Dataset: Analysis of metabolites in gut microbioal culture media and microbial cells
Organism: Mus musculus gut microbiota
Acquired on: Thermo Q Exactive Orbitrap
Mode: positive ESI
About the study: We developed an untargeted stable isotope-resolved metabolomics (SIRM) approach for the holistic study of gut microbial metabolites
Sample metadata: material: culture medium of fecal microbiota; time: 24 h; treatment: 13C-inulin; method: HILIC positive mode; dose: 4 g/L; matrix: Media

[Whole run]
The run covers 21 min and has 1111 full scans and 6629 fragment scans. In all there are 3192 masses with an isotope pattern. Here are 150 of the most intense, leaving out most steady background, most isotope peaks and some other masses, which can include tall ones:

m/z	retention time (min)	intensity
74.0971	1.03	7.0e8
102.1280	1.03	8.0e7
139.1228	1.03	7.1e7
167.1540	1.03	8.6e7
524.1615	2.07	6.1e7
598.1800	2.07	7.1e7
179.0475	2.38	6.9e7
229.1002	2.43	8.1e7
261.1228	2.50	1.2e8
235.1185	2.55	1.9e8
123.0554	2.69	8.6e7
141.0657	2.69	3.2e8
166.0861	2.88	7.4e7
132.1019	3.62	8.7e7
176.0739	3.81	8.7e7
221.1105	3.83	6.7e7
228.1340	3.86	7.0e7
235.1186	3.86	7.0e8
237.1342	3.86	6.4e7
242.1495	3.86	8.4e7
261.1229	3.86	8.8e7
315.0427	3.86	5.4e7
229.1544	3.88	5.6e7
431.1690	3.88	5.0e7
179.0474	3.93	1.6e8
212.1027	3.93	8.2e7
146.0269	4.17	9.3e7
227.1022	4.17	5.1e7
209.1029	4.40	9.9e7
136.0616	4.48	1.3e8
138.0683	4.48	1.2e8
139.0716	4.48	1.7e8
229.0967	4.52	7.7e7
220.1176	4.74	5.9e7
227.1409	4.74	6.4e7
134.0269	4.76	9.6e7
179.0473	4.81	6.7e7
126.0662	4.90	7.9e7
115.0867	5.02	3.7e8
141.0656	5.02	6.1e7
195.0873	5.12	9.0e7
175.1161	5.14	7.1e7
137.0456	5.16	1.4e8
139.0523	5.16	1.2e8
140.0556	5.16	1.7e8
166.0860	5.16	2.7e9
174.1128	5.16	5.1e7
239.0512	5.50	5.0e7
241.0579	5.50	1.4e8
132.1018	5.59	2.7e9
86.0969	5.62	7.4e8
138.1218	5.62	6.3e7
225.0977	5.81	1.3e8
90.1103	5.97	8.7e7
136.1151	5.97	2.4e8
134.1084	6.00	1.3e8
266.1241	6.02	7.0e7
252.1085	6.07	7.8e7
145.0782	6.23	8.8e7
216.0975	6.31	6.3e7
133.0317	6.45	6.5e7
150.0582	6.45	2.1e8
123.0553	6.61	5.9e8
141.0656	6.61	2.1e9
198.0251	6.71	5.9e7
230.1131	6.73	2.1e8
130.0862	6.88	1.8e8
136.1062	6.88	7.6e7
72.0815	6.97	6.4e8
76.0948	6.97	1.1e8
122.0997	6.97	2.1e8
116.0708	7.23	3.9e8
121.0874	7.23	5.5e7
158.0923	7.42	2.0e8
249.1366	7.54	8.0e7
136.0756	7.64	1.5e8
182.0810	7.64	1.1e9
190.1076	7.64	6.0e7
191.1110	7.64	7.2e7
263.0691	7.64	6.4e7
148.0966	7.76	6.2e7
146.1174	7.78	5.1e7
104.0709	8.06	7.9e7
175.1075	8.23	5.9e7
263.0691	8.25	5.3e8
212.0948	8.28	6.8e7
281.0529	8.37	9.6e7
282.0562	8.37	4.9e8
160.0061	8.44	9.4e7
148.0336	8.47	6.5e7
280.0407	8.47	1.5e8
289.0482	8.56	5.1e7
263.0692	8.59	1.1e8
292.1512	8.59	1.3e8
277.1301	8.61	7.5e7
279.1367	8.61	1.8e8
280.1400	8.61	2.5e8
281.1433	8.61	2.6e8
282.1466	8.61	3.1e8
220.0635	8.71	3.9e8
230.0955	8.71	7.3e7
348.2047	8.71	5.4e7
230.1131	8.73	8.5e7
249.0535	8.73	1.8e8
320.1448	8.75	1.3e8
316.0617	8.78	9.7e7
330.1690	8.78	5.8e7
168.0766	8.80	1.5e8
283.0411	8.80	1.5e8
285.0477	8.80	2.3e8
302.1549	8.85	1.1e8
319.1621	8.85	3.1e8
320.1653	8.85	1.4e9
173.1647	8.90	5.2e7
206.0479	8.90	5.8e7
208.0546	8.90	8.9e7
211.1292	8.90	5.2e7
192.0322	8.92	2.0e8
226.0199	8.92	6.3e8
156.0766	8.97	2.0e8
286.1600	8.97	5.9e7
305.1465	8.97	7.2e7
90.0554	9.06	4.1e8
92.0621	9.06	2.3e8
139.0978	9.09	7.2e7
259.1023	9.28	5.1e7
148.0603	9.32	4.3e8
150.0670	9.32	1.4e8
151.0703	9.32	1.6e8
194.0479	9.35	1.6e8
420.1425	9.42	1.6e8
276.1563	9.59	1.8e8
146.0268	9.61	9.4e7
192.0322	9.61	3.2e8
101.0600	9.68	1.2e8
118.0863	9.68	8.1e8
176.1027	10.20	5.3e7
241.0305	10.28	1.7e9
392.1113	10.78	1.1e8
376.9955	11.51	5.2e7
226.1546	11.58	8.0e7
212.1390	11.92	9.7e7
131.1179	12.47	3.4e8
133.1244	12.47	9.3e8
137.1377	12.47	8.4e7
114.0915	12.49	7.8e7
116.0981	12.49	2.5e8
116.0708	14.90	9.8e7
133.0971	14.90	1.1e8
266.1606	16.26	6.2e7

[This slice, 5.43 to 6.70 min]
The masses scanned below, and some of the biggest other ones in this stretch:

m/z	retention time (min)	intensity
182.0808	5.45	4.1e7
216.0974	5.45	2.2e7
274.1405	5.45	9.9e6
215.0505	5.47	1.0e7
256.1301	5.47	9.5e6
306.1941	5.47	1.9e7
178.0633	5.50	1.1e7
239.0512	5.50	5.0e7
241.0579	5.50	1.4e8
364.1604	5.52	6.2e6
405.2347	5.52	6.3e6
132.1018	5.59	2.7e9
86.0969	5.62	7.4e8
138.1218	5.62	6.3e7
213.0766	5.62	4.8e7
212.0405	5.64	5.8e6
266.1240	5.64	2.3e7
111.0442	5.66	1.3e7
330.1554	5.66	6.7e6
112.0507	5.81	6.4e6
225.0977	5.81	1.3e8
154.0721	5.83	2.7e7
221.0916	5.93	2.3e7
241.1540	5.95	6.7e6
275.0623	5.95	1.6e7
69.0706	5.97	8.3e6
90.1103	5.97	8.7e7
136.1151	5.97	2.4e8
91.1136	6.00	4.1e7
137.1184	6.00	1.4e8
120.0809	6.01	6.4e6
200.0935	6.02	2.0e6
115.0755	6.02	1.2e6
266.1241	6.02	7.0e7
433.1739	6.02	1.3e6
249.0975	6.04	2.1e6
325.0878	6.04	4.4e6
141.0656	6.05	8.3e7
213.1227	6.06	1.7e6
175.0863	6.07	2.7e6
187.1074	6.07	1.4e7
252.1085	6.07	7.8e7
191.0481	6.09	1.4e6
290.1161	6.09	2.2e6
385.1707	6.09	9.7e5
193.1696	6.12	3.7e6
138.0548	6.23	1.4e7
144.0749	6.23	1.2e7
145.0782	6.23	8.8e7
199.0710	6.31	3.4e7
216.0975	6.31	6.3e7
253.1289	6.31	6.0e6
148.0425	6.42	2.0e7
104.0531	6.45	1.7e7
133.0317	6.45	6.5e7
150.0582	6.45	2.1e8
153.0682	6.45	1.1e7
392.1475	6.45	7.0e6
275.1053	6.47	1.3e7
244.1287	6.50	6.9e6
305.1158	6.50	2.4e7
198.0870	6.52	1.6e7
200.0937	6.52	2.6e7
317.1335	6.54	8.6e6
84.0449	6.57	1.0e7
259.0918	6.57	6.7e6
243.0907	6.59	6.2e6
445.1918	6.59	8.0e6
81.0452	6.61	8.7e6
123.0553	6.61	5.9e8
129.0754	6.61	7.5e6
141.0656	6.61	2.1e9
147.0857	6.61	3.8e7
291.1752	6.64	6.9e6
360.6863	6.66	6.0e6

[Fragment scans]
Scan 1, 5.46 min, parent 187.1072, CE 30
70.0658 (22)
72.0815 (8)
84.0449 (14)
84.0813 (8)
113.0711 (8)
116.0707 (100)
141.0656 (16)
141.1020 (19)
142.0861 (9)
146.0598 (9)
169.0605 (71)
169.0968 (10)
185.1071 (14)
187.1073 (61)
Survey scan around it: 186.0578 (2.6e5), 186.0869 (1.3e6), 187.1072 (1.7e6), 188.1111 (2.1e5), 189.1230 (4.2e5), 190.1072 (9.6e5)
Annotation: C8H15N2O3+; most likely C8H14N2O3 as [M+H]+. No structure assigned.
Assigned peaks: 70.0658 C4H8N+; 72.0815 C4H10N+; 84.0449 C4H6NO+; 84.0813 C5H10N+; 113.0711 C5H9N2O+ loss of C3H6O2; 116.0707 C5H10NO2+ loss of C3H5NO; 141.0656 C6H9N2O2+ loss of C2H6O; 141.1020 C7H13N2O+ loss of CH2O2; 142.0861 C7H12NO2+ loss of CH3NO; 169.0968 C8H13N2O2+ loss of H2O; 187.1073 precursor

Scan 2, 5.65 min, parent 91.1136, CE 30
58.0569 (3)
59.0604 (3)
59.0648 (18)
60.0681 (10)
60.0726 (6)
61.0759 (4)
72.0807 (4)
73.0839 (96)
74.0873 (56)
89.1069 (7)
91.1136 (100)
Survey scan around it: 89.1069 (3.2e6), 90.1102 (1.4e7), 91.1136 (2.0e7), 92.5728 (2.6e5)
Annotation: Mass differences fit NH3 to 74.0873. No formula scored well. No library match.

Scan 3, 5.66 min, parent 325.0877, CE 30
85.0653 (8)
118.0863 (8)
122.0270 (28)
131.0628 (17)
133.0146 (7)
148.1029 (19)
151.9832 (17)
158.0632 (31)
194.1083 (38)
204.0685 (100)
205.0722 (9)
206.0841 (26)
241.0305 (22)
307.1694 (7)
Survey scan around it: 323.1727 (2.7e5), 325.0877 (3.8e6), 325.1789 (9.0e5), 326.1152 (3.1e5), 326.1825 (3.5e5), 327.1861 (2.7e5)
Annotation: Low-mass fragments fit 118.0863 C5H12NO2+, 85.0653 C5H9O+. Candidate ion formulas, none certain: C11H21N2O5S2+ 0.48. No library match. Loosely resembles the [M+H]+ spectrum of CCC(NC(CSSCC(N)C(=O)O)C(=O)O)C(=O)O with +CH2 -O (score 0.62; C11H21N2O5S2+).

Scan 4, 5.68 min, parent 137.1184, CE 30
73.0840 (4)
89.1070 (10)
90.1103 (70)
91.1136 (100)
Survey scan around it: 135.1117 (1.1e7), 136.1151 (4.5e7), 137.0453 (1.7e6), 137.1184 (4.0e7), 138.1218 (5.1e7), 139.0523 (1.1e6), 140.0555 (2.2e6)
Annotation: Mass differences fit CH2O2 to 91.1136. No formula scored well. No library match.

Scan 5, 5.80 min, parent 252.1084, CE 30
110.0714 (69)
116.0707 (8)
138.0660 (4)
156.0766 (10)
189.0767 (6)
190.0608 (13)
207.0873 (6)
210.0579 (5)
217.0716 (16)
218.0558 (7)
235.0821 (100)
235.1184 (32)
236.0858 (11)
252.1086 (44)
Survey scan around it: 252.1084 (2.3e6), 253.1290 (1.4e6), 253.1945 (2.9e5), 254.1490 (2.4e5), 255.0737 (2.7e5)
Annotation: C10H14N5O3+; most likely C10H13N5O3 as [M+H]+. No structure assigned.
Assigned peaks: 110.0714 C5H8N3+; 116.0707 C5H10NO2+; 138.0660 C6H8N3O+; 156.0766 C6H10N3O2+ loss of C4H4N2O; 189.0767 C9H9N4O+ loss of CH5NO2; 190.0608 C9H8N3O2+ loss of CH6N2O; 207.0873 C9H11N4O2+ loss of CH3NO; 217.0716 C10H9N4O2+ loss of H2O + NH3; 235.0821 C10H11N4O3+ loss of NH3; 252.1086 precursor
Ranked candidates: NC(=O)CC1NC(=O)C(Cc2cnc[nH]2)NC1=O as [M+H]+ (in silico): 20%; Asparaginyl-Histidine, NC(=O)CC(N)C(=O)NC(Cc1c[nH]cn1)C(=O)O as [M+H-H2O]+: 4%; not listed: 76%

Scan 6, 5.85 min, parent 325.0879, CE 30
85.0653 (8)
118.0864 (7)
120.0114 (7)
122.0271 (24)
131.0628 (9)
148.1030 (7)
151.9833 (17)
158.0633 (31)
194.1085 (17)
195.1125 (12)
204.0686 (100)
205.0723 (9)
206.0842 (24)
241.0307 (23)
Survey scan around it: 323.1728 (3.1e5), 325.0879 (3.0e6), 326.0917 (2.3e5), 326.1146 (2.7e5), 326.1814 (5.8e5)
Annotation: Candidate ion formulas, none certain: C11H21N2O5S2+ 0.68. The first would be C11H20N2O5S2 as [M+H]+. Under C11H21N2O5S2+: fragment formulas: 241.0307 C6H13N2O4S2+, 206.0842 C8H16NO3S+, 204.0686 C8H14NO3S+, 195.1125 C10H15N2O2+, 158.0633 C7H12NOS+, 151.9833 C3H6NO2S2+, 122.0271 C3H8NO2S+, 120.0114 C3H6NO2S+, 118.0864 C5H12NO2+, 85.0653 C5H9O+. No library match. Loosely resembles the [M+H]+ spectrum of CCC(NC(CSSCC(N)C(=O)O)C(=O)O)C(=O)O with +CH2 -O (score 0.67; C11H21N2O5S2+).

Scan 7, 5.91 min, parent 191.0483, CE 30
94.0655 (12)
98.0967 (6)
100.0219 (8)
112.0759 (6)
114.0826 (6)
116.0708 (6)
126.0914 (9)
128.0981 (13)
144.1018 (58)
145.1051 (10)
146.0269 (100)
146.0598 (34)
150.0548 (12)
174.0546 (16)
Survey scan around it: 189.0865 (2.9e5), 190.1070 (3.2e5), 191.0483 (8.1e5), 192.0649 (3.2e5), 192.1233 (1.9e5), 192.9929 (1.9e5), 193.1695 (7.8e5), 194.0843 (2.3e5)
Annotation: C6H11N2O3S+; most likely C6H10N2O3S as [M+H]+. No structure assigned. Much of the strong signal is not assigned to this ion.

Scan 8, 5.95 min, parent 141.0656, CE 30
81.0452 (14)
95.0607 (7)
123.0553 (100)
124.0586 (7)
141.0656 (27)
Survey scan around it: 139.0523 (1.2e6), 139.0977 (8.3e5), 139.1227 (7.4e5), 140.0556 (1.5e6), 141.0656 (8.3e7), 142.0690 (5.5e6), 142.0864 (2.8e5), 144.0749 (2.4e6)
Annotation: [M+H]+ of C6H8N2O2; best candidate, uncertain: imidazole propionate, O=C(O)CCc1c[nH]cn1. Class: Azoles.
Assigned peaks: 81.0452 C4H5N2+ loss of C2H4O2; 95.0607 C5H7N2+ loss of CH2O2; 123.0553 C6H7N2O+ loss of H2O; 141.0656 precursor
Ranked candidates for C6H8N2O2 [M+H]+: imidazole propionate, O=C(O)CCc1c[nH]cn1: 53%; 2-(1,2-dihydropyrazin-2-yl)acetic acid, O=C(O)CC1C=NC=CN1: 5%; not listed: 42%

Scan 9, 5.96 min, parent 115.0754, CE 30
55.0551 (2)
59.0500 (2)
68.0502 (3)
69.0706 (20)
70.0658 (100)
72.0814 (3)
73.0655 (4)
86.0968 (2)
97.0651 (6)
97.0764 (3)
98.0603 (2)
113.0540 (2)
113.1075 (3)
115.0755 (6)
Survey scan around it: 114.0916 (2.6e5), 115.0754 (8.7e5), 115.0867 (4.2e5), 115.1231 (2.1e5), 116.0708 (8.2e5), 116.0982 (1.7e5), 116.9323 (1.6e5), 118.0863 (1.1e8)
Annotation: Mass differences fit CH2O2 to 69.0706. Low-mass fragments fit 97.0651 C6H9O+, 70.0658 C4H8N+, 69.0706 C5H9+. Commonly read as 70.0658 (proline immonium), though other structures fit. No formula scored well. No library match.

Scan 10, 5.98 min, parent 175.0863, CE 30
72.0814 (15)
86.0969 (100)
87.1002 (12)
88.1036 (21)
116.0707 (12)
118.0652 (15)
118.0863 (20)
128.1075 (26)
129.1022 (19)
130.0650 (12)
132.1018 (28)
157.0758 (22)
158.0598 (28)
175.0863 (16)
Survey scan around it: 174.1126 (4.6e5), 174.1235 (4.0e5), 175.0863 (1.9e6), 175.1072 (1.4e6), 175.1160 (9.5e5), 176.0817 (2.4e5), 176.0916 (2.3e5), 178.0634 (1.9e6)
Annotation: Ion formula probably C10H11N2O+. Possibly formed in the source. Much of the strong signal is not assigned to this ion. The spectrum may be mixed.

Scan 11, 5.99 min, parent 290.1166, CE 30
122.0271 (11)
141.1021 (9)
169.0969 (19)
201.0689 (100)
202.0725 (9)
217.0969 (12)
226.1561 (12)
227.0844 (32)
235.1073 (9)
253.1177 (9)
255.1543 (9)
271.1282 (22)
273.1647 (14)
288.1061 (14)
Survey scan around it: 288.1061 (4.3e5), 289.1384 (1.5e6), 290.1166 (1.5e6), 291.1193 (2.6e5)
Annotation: Ion formula probably C11H20N3O4S+.
Assigned peaks: 122.0271 C3H8NO2S+; 141.1021 C7H13N2O+; 169.0969 C8H13N2O2+; 201.0689 C8H13N2O2S+ loss of C3H7NO2; 226.1561 C11H20N3O2+ loss of O2S; 227.0844 C10H15N2O2S+ loss of CH5NO2

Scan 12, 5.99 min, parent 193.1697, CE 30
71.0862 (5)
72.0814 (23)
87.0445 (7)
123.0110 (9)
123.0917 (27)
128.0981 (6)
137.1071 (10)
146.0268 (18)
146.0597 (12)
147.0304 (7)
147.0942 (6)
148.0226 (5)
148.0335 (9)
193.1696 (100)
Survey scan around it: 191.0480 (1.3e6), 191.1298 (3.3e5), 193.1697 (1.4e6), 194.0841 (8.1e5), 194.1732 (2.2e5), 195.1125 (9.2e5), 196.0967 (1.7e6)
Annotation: Composition C12H21N2+; not identified further.

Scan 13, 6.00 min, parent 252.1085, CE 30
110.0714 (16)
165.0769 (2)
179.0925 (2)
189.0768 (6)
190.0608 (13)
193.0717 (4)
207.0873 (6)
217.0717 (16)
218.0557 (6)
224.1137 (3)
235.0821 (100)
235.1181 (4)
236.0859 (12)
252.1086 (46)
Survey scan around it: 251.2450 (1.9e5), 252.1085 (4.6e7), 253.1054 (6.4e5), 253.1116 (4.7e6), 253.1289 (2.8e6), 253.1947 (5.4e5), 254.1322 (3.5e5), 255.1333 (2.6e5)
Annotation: C10H14N5O3+; most likely C10H13N5O3 as [M+H]+. No structure assigned.
Assigned peaks: 110.0714 C5H8N3+; 189.0768 C9H9N4O+ loss of CH5NO2; 190.0608 C9H8N3O2+ loss of CH6N2O; 193.0717 C8H9N4O2+ loss of C2H5NO; 207.0873 C9H11N4O2+ loss of CH3NO; 217.0717 C10H9N4O2+ loss of H2O + NH3; 235.0821 C10H11N4O3+ loss of NH3; 252.1086 precursor
Ranked candidates: NC(=O)CC1NC(=O)C(Cc2cnc[nH]2)NC1=O as [M+H]+ (in silico): 20%; Asparaginyl-Histidine, NC(=O)CC(N)C(=O)NC(Cc1c[nH]cn1)C(=O)O as [M+H-H2O]+: 4%; not listed: 76%

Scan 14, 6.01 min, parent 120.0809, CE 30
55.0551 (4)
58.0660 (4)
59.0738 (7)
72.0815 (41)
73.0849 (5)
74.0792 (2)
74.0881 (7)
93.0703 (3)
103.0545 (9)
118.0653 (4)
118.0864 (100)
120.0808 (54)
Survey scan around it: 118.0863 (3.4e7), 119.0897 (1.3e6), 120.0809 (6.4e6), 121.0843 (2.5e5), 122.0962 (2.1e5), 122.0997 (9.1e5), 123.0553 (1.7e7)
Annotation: Composition C8H10N+; not identified further. Possibly formed in the source.

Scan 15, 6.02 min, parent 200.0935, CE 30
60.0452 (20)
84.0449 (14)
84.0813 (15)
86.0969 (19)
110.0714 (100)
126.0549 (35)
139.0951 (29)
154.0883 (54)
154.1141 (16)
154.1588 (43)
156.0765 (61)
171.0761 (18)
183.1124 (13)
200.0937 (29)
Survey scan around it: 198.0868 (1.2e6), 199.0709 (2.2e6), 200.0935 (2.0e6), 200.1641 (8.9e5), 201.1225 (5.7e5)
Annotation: Mass differences fit CH2O2 to 154.0883. Low-mass fragments fit 126.0549 C6H8NO2+, 110.0714 C5H8N3+, 86.0969 C5H12N+, 84.0813 C5H10N+, 84.0449 C4H6NO+. Commonly read as 110.0714 (histidine immonium), though other structures fit. No formula scored well. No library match.

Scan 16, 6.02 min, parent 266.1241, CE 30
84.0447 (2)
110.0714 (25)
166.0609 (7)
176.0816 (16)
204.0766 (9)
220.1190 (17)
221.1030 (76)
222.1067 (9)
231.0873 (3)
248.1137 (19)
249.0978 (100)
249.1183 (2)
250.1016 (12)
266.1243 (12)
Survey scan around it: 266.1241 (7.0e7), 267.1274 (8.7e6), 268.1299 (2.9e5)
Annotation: C11H16N5O3+; most likely C11H15N5O3 as [M+H]+. No structure assigned.
Assigned peaks: 110.0714 C5H8N3+; 166.0609 C7H8N3O2+; 176.0816 C9H10N3O+ loss of C2H6N2O2; 204.0766 C10H10N3O2+ loss of CH6N2O; 220.1190 C10H14N5O+ loss of CH2O2; 221.1030 C10H13N4O2+ loss of CH3NO; 248.1137 C11H14N5O2+ loss of H2O; 249.0978 C11H13N4O3+ loss of NH3; 266.1243 precursor
Ranked candidates: NC(=O)CCC1NC(=O)C(Cc2cnc[nH]2)NC1=O as [M+H]+ (in silico): 19%; glutaminylhistidine, NC(=O)CCC(N)C(=O)NC(Cc1cnc[nH]1)C(=O)O as [M+H-H2O]+: 4%; not listed: 77%

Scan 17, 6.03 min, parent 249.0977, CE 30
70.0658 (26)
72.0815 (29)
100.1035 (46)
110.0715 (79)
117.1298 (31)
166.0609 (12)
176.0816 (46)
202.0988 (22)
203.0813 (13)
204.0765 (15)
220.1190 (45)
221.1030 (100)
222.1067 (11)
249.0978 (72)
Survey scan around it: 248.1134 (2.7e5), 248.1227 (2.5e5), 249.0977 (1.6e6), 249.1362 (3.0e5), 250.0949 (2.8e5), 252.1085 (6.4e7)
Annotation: Elutes with scan 16, and together they fit one molecule, C11H15N5O3, as [M+H]+ there and [M+H-NH3]+ here. That would make the ion C11H13N4O3+.
Assigned peaks: 70.0658 C4H8N+; 110.0715 C5H8N3+; 166.0609 C7H8N3O2+ loss of C4H5NO; 176.0816 C9H10N3O+ loss of C2H3NO2; 204.0765 C10H10N3O2+ loss of CH3NO; 221.1030 C10H13N4O2+ loss of CO; 249.0978 precursor

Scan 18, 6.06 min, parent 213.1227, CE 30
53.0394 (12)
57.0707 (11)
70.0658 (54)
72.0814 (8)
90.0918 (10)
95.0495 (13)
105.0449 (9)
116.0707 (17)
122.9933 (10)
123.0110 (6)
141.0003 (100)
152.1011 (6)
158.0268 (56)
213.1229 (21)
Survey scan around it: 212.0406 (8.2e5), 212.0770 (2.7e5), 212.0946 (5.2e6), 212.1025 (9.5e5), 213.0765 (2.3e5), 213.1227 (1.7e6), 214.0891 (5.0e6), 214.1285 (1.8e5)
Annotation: C10H17N2O3+; most likely C10H16N2O3 as [M+H]+. No structure assigned.

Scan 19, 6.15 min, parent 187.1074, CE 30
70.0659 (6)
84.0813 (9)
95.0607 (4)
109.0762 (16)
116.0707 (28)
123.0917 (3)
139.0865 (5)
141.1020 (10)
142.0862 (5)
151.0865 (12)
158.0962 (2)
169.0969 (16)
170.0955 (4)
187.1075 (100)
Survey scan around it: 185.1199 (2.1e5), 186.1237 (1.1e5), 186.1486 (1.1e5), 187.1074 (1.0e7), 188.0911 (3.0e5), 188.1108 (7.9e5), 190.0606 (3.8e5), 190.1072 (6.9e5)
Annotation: Composition C8H15N2O3+; not identified further.
Assigned peaks: 70.0659 C4H8N+; 84.0813 C5H10N+; 95.0607 C5H7N2+ loss of C3H8O3; 109.0762 C6H9N2+ loss of C2H6O3; 116.0707 C5H10NO2+ loss of C3H5NO; 123.0917 C7H11N2+ loss of CH2O2 + H2O; 139.0865 C7H11N2O+ loss of CH4O2; 141.1020 C7H13N2O+ loss of CH2O2; 142.0862 C7H12NO2+ loss of CH3NO; 151.0865 C8H11N2O+ loss of 2 H2O; 169.0969 C8H13N2O2+ loss of H2O; 187.1075 precursor

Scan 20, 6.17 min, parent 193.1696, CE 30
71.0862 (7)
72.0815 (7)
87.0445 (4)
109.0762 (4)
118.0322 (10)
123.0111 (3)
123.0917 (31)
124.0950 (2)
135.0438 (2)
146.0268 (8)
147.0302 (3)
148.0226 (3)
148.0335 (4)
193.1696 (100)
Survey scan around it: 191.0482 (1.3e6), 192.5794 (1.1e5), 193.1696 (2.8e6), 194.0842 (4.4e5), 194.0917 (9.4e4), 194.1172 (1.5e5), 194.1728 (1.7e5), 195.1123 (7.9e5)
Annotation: Composition C12H21N2+; not identified further.
Assigned peaks: 71.0862 C5H11+; 72.0815 C4H10N+; 109.0762 C6H9N2+ loss of C6H12; 123.0917 C7H11N2+ loss of C5H10; 193.1696 precursor

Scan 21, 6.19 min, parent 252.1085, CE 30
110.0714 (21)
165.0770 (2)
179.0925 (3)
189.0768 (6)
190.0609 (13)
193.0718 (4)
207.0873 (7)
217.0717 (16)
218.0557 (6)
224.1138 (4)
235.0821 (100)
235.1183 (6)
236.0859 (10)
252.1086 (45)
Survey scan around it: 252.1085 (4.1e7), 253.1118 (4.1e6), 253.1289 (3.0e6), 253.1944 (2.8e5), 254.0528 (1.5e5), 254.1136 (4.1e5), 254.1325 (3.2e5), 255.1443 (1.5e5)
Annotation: C10H14N5O3+; most likely C10H13N5O3 as [M+H]+. No structure assigned.
Assigned peaks: 110.0714 C5H8N3+; 189.0768 C9H9N4O+ loss of CH5NO2; 190.0609 C9H8N3O2+ loss of CH6N2O; 207.0873 C9H11N4O2+ loss of CH3NO; 217.0717 C10H9N4O2+ loss of H2O + NH3; 235.0821 C10H11N4O3+ loss of NH3; 252.1086 precursor
Ranked candidates: NC(=O)CC1NC(=O)C(Cc2cnc[nH]2)NC1=O as [M+H]+ (in silico): 20%; Asparaginyl-Histidine, NC(=O)CC(N)C(=O)NC(Cc1c[nH]cn1)C(=O)O as [M+H-H2O]+: 4%; not listed: 76%

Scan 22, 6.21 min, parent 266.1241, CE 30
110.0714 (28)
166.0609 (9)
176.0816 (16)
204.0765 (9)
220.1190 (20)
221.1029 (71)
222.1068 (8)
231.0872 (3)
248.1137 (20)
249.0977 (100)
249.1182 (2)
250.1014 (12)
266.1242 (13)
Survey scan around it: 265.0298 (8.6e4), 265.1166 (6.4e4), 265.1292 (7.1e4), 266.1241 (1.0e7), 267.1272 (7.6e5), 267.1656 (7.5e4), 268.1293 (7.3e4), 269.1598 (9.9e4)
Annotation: C11H16N5O3+; most likely C11H15N5O3 as [M+H]+. No structure assigned. Class: Carboxylic acids and derivatives.
Assigned peaks: 110.0714 C5H8N3+; 166.0609 C7H8N3O2+; 176.0816 C9H10N3O+ loss of C2H6N2O2; 204.0765 C10H10N3O2+ loss of CH6N2O; 220.1190 C10H14N5O+ loss of CH2O2; 221.1029 C10H13N4O2+ loss of CH3NO; 248.1137 C11H14N5O2+ loss of H2O; 249.0977 C11H13N4O3+ loss of NH3; 266.1242 precursor
Ranked candidates: NC(=O)CCC1NC(=O)C(Cc2cnc[nH]2)NC1=O as [M+H]+ (in silico): 19%; glutaminylhistidine, NC(=O)CCC(N)C(=O)NC(Cc1cnc[nH]1)C(=O)O as [M+H-H2O]+: 4%; not listed: 77%

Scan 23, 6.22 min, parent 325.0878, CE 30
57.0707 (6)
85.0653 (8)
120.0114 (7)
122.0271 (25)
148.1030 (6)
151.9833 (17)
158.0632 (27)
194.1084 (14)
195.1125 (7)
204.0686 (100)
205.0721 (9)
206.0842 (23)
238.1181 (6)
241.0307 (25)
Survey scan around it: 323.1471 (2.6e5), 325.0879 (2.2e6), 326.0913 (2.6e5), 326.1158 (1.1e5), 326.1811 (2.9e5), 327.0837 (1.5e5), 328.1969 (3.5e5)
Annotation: C11H21N2O5S2+; most likely C11H20N2O5S2 as [M+H]+. No structure assigned.
Assigned peaks: 57.0707 C4H9+; 85.0653 C5H9O+; 120.0114 C3H6NO2S+; 122.0271 C3H8NO2S+; 151.9833 C3H6NO2S2+; 158.0632 C7H12NOS+; 195.1125 C10H15N2O2+; 204.0686 C8H14NO3S+; 206.0842 C8H16NO3S+; 241.0307 C6H13N2O4S2+ loss of C5H8O
Ranked candidates for C11H20N2O5S2 [M+H]+: CCCCC(=O)NC(CSSCC(N)C(=O)O)C(=O)O (in silico): 22%; not listed: 78%

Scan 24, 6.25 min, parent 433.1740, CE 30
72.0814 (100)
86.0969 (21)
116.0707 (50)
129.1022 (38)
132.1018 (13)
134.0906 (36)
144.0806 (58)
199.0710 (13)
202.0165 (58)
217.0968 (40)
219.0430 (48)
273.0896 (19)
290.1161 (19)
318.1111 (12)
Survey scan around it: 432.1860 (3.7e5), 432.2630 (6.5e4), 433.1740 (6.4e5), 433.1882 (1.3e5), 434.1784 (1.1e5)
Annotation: Low-mass fragments fit 144.0806 C10H10N+, 132.1018 C6H14NO2+, 129.1022 C6H13N2O+, 116.0707 C5H10NO2+, 86.0969 C5H12N+, 72.0814 C4H10N+. Commonly read as 86.0969 (leucine or isoleucine immonium), though other structures fit. No formula scored well. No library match.

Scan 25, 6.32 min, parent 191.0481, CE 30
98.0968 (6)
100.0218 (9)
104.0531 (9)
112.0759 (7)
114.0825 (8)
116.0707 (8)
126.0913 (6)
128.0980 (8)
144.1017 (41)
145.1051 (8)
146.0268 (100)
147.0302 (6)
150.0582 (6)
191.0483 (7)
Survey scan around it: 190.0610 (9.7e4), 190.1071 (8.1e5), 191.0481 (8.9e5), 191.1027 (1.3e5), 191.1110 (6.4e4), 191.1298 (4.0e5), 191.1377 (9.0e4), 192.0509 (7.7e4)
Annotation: C6H11N2O3S+; most likely C6H10N2O3S as [M+H]+. No structure assigned.
Assigned peaks: 100.0218 C4H6NS+ loss of C2H5NO3; 104.0531 C4H10NS+ loss of C2HNO3; 112.0759 C6H10NO+ loss of HNO2S; 116.0707 C5H10NO2+ loss of CHNOS; 146.0268 C5H8NO2S+ loss of CH3NO; 191.0483 precursor

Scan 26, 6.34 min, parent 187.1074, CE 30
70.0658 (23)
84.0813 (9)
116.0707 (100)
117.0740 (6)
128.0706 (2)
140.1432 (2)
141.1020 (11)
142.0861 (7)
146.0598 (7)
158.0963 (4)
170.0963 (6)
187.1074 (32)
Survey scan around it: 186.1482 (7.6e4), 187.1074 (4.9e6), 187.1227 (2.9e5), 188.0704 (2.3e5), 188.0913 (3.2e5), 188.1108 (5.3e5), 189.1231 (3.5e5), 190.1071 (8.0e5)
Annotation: Composition C8H15N2O3+; not identified further.
Assigned peaks: 70.0658 C4H8N+; 84.0813 C5H10N+; 116.0707 C5H10NO2+ loss of C3H5NO; 141.1020 C7H13N2O+ loss of CH2O2; 142.0861 C7H12NO2+ loss of CH3NO; 187.1074 precursor

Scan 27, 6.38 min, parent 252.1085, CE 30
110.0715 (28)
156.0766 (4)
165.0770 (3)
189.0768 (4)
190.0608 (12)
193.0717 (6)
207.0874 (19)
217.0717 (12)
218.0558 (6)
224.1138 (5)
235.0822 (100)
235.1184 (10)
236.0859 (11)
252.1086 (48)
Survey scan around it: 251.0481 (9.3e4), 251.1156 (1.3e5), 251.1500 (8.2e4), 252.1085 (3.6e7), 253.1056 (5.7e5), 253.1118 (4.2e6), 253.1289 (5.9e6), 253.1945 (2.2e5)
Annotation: Composition C10H14N5O3+; not identified further.
Assigned peaks: 110.0715 C5H8N3+; 189.0768 C9H9N4O+ loss of CH5NO2; 190.0608 C9H8N3O2+ loss of CH6N2O; 193.0717 C8H9N4O2+ loss of C2H5NO; 207.0874 C9H11N4O2+ loss of CH3NO; 217.0717 C10H9N4O2+ loss of H2O + NH3; 224.1138 C9H14N5O2+ loss of CO; 235.0822 C10H11N4O3+ loss of NH3; 252.1086 precursor

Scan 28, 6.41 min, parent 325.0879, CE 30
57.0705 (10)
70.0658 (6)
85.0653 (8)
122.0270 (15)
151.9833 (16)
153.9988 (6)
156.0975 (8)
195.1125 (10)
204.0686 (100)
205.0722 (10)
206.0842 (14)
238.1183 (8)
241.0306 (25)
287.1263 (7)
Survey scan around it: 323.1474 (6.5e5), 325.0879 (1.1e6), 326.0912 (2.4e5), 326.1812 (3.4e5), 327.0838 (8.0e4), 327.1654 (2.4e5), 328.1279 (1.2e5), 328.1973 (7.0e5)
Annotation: C11H21N2O5S2+; most likely C11H20N2O5S2 as [M+H]+. No structure assigned. Class: Carboxylic acids and derivatives.
Assigned peaks: 57.0705 C4H9+; 70.0658 C4H8N+; 85.0653 C5H9O+; 122.0270 C3H8NO2S+; 151.9833 C3H6NO2S2+; 153.9988 C3H8NO2S2+; 195.1125 C10H15N2O2+; 204.0686 C8H14NO3S+; 206.0842 C8H16NO3S+; 241.0306 C6H13N2O4S2+ loss of C5H8O
Ranked candidates for C11H20N2O5S2 [M+H]+: CCCCC(=O)NC(CSSCC(N)C(=O)O)C(=O)O (in silico): 22%; not listed: 78%

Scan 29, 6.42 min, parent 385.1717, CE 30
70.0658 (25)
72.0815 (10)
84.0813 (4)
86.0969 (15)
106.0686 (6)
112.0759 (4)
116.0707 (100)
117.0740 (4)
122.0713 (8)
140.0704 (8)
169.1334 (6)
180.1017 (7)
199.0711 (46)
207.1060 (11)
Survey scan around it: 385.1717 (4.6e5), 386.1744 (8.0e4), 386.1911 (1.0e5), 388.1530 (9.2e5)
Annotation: C16H25N4O7+; most likely C16H24N4O7 as [M+H]+. No structure assigned.
Assigned peaks: 70.0658 C4H8N+; 72.0815 C4H10N+; 84.0813 C5H10N+; 86.0969 C5H12N+; 112.0759 C6H10NO+; 116.0707 C5H10NO2+; 122.0713 C6H8N3+; 140.0704 C7H10NO2+; 169.1334 C9H17N2O+; 180.1017 C10H14NO2+; 199.0711 C8H11N2O4+

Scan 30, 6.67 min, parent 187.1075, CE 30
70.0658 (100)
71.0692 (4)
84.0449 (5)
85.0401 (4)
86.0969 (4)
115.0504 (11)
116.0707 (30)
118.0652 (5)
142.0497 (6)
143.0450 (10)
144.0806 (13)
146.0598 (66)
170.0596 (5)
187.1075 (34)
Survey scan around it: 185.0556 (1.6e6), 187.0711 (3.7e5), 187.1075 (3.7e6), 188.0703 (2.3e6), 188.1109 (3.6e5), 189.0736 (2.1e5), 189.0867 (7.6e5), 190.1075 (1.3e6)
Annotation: Tentatively H-pro-ala-oh, CC(NC(=O)C1CCCN1)C(=O)O or a related isomer (C8H14N2O3, [M+H]+).
Assigned peaks: 70.0658 C4H8N+; 84.0449 C4H6NO+; 85.0401 C3H5N2O+; 86.0969 C5H12N+; 115.0504 C4H7N2O2+ loss of C4H8O; 116.0707 C5H10NO2+ loss of C3H5NO; 142.0497 C6H8NO3+ loss of C2H7N; 143.0450 C5H7N2O3+ loss of C3H8; 187.1075 precursor

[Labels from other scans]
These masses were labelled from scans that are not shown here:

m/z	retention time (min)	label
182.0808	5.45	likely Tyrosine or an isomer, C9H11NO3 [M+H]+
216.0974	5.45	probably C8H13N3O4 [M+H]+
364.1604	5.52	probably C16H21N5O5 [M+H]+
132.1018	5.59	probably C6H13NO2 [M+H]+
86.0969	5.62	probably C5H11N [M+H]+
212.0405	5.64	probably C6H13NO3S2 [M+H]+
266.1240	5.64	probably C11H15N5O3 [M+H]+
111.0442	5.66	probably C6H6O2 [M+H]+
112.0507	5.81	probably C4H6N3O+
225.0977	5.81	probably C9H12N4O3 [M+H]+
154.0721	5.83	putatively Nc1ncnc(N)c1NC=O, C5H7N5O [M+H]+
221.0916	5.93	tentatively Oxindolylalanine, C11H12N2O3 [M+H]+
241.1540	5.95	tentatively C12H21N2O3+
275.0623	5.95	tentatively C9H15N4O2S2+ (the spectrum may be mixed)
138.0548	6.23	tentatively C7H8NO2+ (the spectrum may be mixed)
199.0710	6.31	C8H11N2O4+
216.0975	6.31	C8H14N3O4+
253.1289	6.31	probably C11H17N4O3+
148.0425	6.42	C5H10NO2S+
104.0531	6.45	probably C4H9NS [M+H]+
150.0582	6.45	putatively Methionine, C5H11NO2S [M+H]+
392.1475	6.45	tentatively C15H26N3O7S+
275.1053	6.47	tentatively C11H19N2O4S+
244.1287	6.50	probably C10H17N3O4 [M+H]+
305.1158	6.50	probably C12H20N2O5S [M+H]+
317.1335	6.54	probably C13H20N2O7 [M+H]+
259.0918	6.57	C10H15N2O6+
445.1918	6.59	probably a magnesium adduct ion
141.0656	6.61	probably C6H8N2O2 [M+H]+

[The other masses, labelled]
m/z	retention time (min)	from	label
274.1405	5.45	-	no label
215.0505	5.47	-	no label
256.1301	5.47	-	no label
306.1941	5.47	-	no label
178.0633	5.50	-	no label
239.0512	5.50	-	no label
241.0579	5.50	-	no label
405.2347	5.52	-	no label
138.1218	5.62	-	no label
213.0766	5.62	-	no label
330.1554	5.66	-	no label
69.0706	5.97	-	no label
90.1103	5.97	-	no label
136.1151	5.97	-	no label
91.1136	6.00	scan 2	no label
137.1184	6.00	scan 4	no label
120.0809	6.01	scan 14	probably C8H10N+
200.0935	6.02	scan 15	no label
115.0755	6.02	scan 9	no label
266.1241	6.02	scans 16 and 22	probably C11H15N5O3 [M+H]+
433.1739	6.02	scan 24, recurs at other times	no label (perhaps background, or a peak's tail)
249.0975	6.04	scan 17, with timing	probably [M+H-NH3]+ of the molecule that gives 266.1241 (C11H15N5O3)
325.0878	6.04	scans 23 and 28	probably C11H20N2O5S2 [M+H]+
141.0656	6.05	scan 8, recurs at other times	tentatively imidazole propionate, C6H8N2O2 [M+H]+ (perhaps background, or a peak's tail)
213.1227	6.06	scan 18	probably C10H16N2O3 [M+H]+
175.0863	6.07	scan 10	tentatively C10H11N2O+ (the spectrum may be mixed)
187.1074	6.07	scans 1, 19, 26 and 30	tentatively H-pro-ala-oh or an isomer, C8H14N2O3 [M+H]+
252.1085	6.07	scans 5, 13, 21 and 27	probably C10H13N5O3 [M+H]+
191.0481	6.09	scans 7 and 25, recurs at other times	probably C6H10N2O3S [M+H]+ (the spectrum may be mixed) (perhaps background, or a peak's tail)
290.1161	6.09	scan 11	tentatively C11H20N3O4S+
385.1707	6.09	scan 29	probably C16H24N4O7 [M+H]+
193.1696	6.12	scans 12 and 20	probably C12H21N2+
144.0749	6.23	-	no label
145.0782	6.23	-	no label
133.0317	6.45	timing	probably [M+H-NH3]+ of the molecule that gives 150.0582 (putatively Methionine)
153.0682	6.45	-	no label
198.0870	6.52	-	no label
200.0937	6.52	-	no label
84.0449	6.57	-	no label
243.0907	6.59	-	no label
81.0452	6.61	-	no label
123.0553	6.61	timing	probably [M+H-H2O]+ of the molecule that gives 141.0656 (C6H8N2O2)
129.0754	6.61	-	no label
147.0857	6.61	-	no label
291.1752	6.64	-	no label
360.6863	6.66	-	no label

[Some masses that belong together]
- At 6.02 min, 2 masses probably come from one molecule, C11H15N5O3: 266.1241 [M+H]+ and 249.0975 [M+H-NH3]+.
- At 6.45 min, 2 masses probably come from one molecule, putatively Methionine (C5H11NO2S): 150.0582 [M+H]+ and 133.0317 [M+H-NH3]+.
- At 6.61 min, 2 masses probably come from one molecule, C6H8N2O2: 141.0656 [M+H]+ and 123.0553 [M+H-H2O]+.